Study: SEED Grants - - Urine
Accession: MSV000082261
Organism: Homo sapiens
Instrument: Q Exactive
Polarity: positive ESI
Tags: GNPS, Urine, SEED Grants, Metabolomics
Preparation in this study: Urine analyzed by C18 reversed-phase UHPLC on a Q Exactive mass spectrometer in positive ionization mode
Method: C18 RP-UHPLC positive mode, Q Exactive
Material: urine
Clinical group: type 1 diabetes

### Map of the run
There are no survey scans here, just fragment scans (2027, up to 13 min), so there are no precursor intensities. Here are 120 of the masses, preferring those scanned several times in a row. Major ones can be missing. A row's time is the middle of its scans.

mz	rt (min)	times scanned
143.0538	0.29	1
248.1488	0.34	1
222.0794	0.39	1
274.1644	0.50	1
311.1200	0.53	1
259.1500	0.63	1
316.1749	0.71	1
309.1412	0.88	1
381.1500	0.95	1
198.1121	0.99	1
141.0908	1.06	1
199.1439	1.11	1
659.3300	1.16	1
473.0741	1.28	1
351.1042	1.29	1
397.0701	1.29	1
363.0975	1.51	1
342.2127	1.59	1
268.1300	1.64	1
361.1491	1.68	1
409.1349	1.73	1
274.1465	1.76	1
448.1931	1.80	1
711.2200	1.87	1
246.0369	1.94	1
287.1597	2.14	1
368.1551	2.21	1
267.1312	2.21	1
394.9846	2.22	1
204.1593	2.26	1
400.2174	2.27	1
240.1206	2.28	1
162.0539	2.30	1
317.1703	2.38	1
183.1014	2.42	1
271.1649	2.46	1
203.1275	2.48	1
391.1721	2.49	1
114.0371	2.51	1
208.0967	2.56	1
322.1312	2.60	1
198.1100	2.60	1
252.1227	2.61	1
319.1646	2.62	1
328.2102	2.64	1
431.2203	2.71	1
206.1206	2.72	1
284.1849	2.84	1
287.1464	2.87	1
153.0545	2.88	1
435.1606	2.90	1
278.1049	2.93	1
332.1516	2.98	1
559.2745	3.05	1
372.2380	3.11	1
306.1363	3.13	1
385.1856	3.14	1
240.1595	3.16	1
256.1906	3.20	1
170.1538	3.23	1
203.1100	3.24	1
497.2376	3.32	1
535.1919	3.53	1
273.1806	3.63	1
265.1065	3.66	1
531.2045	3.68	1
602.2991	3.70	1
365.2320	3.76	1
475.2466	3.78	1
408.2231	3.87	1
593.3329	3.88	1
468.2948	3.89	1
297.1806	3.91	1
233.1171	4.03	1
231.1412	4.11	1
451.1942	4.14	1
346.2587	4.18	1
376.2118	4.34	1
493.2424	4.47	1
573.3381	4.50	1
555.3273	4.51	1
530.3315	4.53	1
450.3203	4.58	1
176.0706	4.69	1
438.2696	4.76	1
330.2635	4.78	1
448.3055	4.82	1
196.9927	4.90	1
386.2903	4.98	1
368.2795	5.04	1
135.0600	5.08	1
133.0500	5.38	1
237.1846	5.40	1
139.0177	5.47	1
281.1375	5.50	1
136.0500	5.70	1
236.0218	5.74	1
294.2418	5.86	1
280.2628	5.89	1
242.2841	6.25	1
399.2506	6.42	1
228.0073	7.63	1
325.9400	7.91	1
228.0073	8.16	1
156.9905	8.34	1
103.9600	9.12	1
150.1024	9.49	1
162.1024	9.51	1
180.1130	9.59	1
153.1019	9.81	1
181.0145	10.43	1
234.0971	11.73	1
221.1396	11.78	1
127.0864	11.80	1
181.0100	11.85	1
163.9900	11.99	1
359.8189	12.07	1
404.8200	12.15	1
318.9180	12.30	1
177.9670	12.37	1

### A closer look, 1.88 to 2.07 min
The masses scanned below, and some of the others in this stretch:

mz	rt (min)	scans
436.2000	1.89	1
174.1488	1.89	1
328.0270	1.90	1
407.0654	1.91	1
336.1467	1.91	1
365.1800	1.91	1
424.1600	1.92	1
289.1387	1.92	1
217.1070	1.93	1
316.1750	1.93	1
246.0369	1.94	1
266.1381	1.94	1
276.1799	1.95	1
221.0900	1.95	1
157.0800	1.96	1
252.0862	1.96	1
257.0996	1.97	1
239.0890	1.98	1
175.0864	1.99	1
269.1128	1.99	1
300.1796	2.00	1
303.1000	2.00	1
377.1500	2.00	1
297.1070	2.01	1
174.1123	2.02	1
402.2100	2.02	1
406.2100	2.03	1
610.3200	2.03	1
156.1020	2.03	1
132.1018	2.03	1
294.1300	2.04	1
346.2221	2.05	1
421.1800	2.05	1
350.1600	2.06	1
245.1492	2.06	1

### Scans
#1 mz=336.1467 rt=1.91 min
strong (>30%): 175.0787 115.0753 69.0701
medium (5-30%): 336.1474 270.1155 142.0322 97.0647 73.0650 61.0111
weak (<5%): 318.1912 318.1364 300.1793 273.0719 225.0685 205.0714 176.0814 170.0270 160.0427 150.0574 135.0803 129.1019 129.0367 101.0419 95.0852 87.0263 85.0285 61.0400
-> Ranked ion formulas (unconfirmed): C14H26NO6S+, score 0.90. If right, neutral C14H25NO6S, [M+H]+. Assuming C14H26NO6S+: assigned product ions: 318.1364 C14H24NO5S+, 270.1155 C13H20NO3S+, 175.0787 C8H15O2S+, 142.0322 C6H8NOS+, 115.0753 C6H11O2+, 97.0647 C6H9O+, 87.0263 C4H7S+, 73.0650 C4H9O+, 69.0701 C5H9+, 61.0111 C2H5S+. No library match.

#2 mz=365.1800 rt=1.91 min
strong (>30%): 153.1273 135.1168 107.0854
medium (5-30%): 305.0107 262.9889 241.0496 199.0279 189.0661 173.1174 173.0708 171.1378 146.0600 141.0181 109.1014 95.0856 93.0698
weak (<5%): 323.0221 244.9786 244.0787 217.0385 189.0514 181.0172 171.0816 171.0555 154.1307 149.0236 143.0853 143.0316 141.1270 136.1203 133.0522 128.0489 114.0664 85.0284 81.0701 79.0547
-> C16H29O9+; most likely C16H28O9 as [M+H]+. No structure assigned.
Peak assignments:
- m/z 173.1174 C9H17O3+
- m/z 171.1378 C10H19O2+
- m/z 153.1273 C10H17O+
- m/z 141.0181 C6H5O4+
- m/z 135.1168 C10H15+
- m/z 109.1014 C8H13+
- m/z 107.0854 C8H11+
- m/z 95.0856 C7H11+
- m/z 93.0698 C7H9+

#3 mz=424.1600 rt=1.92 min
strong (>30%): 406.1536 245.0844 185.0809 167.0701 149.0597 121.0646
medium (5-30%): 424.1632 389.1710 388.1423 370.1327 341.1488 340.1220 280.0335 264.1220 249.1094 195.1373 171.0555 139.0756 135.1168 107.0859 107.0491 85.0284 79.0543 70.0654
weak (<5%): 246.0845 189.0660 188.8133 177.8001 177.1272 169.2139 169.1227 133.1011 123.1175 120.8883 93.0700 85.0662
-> Fragments with one fitting formula: 135.1168 C10H15+, 107.0859 C8H11+, 107.0491 C7H7O+, 85.0284 C4H5O2+, 79.0543 C6H7+, 70.0654 C4H8N+. No confident formula. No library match.

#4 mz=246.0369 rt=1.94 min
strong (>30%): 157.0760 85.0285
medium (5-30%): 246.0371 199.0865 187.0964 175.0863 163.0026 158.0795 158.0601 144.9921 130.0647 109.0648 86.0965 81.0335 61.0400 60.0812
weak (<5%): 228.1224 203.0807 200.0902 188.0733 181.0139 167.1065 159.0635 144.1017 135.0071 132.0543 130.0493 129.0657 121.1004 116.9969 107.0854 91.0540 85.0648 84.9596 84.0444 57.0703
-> Likely calcium adduct ion: CaC4H13N3O5Na+.

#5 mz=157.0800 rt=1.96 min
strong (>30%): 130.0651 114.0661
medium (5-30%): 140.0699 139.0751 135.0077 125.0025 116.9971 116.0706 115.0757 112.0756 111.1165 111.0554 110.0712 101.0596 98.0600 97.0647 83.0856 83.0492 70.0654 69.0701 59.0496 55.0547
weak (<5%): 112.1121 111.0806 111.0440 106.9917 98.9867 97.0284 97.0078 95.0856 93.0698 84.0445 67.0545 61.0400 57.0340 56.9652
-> Fragments with one fitting formula: 83.0856 C6H11+, 70.0654 C4H8N+, 69.0701 C5H9+, 55.0547 C4H7+. No confident formula. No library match.

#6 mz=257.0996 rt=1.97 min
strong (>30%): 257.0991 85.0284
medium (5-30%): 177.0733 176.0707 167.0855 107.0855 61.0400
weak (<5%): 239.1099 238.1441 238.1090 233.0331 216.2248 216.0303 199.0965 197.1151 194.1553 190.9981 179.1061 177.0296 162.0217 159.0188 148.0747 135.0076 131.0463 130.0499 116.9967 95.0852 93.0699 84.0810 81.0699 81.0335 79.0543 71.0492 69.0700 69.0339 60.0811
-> Tentative composition C10H18NaO6+. Another ion of the same compound would help confirm this.

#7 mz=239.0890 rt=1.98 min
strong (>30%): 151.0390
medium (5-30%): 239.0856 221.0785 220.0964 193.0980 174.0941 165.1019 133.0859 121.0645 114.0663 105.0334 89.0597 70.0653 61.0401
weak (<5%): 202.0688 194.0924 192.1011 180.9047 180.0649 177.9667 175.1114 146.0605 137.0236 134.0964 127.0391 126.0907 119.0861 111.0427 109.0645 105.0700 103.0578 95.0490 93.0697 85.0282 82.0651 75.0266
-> Neutral losses: H2O to 221.0785. Fragments with one fitting formula: 133.0859 C6H13O3+, 89.0597 C4H9O2+, 70.0653 C4H8N+. Possible markers: 70.0653 (proline immonium). Ranked ion formulas (unconfirmed): C6H16N4O4P+, score 0.32. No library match.

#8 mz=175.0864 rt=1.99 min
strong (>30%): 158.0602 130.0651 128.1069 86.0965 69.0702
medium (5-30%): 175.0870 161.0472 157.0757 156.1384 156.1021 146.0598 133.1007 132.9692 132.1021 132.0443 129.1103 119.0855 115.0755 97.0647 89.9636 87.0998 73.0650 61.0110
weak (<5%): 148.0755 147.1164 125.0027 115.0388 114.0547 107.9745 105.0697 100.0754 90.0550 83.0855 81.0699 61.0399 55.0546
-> Composition C10H11N2O+; not identified further.

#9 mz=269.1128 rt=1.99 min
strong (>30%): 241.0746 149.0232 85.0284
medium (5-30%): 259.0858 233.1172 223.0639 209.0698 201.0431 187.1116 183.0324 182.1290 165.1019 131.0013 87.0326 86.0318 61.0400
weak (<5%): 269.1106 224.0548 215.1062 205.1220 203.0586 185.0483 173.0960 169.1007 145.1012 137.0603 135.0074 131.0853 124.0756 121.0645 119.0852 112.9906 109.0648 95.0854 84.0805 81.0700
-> Tentative composition C12H17N2O5+.
Peak assignments:
- m/z 269.1106 C12H17N2O5+ (precursor)
- m/z 224.0548 C10H10NO5+ (loss of C2H7N)
- m/z 165.1019 C9H13N2O+
- m/z 149.0232 C8H5O3+
- m/z 131.0853 C10H11+
- m/z 124.0756 C7H10NO+
- m/z 95.0854 C7H11+
- m/z 85.0284 C4H5O2+

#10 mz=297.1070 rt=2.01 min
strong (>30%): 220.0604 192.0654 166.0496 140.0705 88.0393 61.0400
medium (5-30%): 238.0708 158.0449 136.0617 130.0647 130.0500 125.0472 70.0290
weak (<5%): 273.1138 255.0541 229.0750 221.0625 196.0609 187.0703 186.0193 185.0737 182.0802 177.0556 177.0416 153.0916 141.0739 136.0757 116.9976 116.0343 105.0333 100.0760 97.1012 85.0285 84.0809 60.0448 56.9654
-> Level 3: related to the [M+H]+ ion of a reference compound, CC(=O)NC(CC(=O)c1ccccc1N)C(=O)O, with +CH2O2 (+46.0055 Da). Ion C13H17N2O6+, neutral C13H16N2O6. The scaffold is a hypothesis.
Peak assignments:
- m/z 238.0708 C11H12NO5+ (loss of C2H5NO)
- m/z 220.0604 C11H10NO4+ (loss of C2H7NO2)
- m/z 196.0609 C9H10NO4+
- m/z 192.0654 C10H10NO3+
- m/z 182.0802 C9H12NO3+
- m/z 166.0496 C8H8NO3+
- m/z 158.0449 C6H8NO4+
- m/z 153.0916 C9H13O2+
- m/z 140.0705 C7H10NO2+
- m/z 136.0757 C8H10NO+
- m/z 130.0500 C5H8NO3+
- m/z 116.0343 C4H6NO3+
- m/z 88.0393 C3H6NO2+
- m/z 70.0290 C3H4NO+
- m/z 60.0448 C2H6NO+

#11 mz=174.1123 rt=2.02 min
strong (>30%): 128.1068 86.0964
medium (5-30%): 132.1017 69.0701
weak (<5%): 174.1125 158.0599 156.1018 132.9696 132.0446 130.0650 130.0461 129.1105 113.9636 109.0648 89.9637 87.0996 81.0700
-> [M+H]+ of C8H15NO3; a weak lead is N-acetyl-l-leucine, CC(=O)NC(CC(C)C)C(=O)O or something close to it.
Peak assignments:
- m/z 174.1125 C8H16NO3+ (precursor)
- m/z 132.1017 C6H14NO2+ (loss of C2H2O)
- m/z 128.1068 C7H14NO+ (loss of CH2O2)
- m/z 86.0964 C5H12N+ (loss of C3H4O3)
- m/z 69.0701 C5H9+

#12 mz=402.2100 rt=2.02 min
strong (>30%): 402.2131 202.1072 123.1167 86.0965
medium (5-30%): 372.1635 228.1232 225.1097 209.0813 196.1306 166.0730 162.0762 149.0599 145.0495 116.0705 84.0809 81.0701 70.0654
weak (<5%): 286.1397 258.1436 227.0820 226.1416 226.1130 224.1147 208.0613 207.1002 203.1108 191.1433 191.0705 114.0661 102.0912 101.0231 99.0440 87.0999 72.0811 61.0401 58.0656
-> C19H32NO8+; most likely C19H31NO8 as [M+H]+. No structure assigned. Class: Carboxylic acids and derivatives.
Chance of each structure for C19H31NO8 [M+H]+:
- 22% CC1(C)CC(OC(=O)CCC(=O)O)CC(C)(C)N1CCOC(=O)CCC(=O)O (in silico)
- 78% other
Peak assignments:
- m/z 402.2131 C19H32NO8+ (precursor)
- m/z 372.1635 C17H26NO8+ (loss of C2H6)
- m/z 228.1232 C11H18NO4+
- m/z 209.0813 C11H13O4+
- m/z 202.1072 C9H16NO4+
- m/z 162.0762 C6H12NO4+
- m/z 149.0599 C9H9O2+
- m/z 145.0495 C6H9O4+
- m/z 123.1167 C9H15+
- m/z 116.0705 C5H10NO2+
- m/z 86.0965 C5H12N+
- m/z 84.0809 C5H10N+
- m/z 81.0701 C6H9+
- m/z 70.0654 C4H8N+

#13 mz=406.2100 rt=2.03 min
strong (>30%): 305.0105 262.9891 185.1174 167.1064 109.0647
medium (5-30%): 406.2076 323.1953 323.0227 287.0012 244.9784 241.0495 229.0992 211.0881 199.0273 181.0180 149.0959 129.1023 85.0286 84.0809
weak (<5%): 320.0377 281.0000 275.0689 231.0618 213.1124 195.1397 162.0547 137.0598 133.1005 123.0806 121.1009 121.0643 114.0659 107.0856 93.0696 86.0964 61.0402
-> Fragments with one fitting formula: 129.1023 C6H13N2O+, 109.0647 C7H9O+, 85.0286 C4H5O2+, 84.0809 C5H10N+. No confident formula. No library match.

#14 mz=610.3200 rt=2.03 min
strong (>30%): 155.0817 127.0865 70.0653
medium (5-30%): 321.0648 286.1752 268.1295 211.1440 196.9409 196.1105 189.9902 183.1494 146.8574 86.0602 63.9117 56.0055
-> Composition C27H44N7O9+; not identified further.
Peak assignments:
- m/z 286.1752 C13H24N3O4+
- m/z 211.1440 C11H19N2O2+
- m/z 183.1494 C10H19N2O+
- m/z 155.0817 C7H11N2O2+
- m/z 127.0865 C6H11N2O+
- m/z 86.0602 C4H8NO+
- m/z 70.0653 C4H8N+

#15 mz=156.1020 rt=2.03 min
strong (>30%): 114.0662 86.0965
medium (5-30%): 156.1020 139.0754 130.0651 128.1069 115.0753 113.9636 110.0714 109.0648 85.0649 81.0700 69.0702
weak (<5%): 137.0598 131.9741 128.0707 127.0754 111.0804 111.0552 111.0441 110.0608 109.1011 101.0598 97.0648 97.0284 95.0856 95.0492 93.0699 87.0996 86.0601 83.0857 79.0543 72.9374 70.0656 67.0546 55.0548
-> Composition C8H14NO2+; not identified further.
Chance of each structure:
- 12% N-Acetyl-allo-isoleucine, CCC(C)C(NC(C)=O)C(=O)O as [M+H-H2O]+
- 7% 4-butyl-2-methyl-4H-1,3-oxazol-5-one, CCCCC1N=C(C)OC1=O as [M+H]+
- 6% N-acetyl-l-leucine, CC(=O)NC(CC(C)C)C(=O)O as [M+H-H2O]+
- 5% 4-[(2S)-butan-2-yl]-2-methyl-4H-1,3-oxazol-5-one, CCC(C)C1N=C(C)OC1=O as [M+H]+
- 4% 2-methyl-4-(2-methylpropyl)-4H-1,3-oxazol-5-one, CC1=NC(CC(C)C)C(=O)O1 as [M+H]+
- 66% other
Peak assignments:
- m/z 156.1020 C8H14NO2+ (precursor)
- m/z 139.0754 C8H11O2+ (loss of NH3)
- m/z 128.1069 C7H14NO+ (loss of CO)
- m/z 115.0753 C6H11O2+ (loss of C2H3N)
- m/z 109.0648 C7H9O+ (loss of CH5NO)
- m/z 86.0965 C5H12N+ (loss of C3H2O2)
- m/z 85.0649 C5H9O+ (loss of C3H5NO)
- m/z 81.0700 C6H9+ (loss of C2H5NO2)
- m/z 69.0702 C5H9+ (loss of C3H5NO2)

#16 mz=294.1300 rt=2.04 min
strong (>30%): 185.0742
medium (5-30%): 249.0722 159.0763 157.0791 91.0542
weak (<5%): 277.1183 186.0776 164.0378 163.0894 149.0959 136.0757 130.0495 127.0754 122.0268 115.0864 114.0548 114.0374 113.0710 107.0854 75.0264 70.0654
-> Neutral losses: C2H7N to 249.0722. Fragments with one fitting formula: 159.0763 C6H11N2O3+, 91.0542 C7H7+. Ranked ion formulas (unconfirmed): C11H24N3O2S2+, score 0.29. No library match.

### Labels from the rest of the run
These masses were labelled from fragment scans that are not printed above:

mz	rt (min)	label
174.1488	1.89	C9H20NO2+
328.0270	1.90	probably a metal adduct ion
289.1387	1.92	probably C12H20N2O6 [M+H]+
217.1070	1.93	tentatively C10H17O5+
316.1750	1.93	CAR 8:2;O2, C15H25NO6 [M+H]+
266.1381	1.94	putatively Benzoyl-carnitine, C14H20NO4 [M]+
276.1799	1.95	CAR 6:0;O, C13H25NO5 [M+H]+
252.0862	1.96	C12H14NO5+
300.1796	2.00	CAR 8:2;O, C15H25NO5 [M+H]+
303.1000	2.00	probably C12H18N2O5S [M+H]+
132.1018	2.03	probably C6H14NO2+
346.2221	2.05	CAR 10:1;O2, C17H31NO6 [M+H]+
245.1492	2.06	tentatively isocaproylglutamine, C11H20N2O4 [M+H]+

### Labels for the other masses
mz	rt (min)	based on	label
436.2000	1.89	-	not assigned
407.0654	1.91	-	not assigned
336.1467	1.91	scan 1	not assigned
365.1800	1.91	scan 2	probably C16H28O9 [M+H]+
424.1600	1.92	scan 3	not assigned
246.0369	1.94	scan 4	probably a calcium adduct ion
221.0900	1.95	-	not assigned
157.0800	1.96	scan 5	not assigned
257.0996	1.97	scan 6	tentatively C10H18NaO6+
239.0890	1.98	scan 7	not assigned
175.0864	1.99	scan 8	probably C10H11N2O+
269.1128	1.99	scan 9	tentatively C12H17N2O5+
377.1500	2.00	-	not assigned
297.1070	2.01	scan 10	probably C13H16N2O6 [M+H]+
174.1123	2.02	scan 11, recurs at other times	tentatively N-acetyl-l-leucine or an isomer, C8H15NO3 [M+H]+ (perhaps background, or a peak's tail)
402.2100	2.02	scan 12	probably C19H31NO8 [M+H]+
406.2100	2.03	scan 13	not assigned
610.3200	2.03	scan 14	C27H44N7O9+
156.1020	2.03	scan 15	C8H14NO2+
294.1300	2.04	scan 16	not assigned
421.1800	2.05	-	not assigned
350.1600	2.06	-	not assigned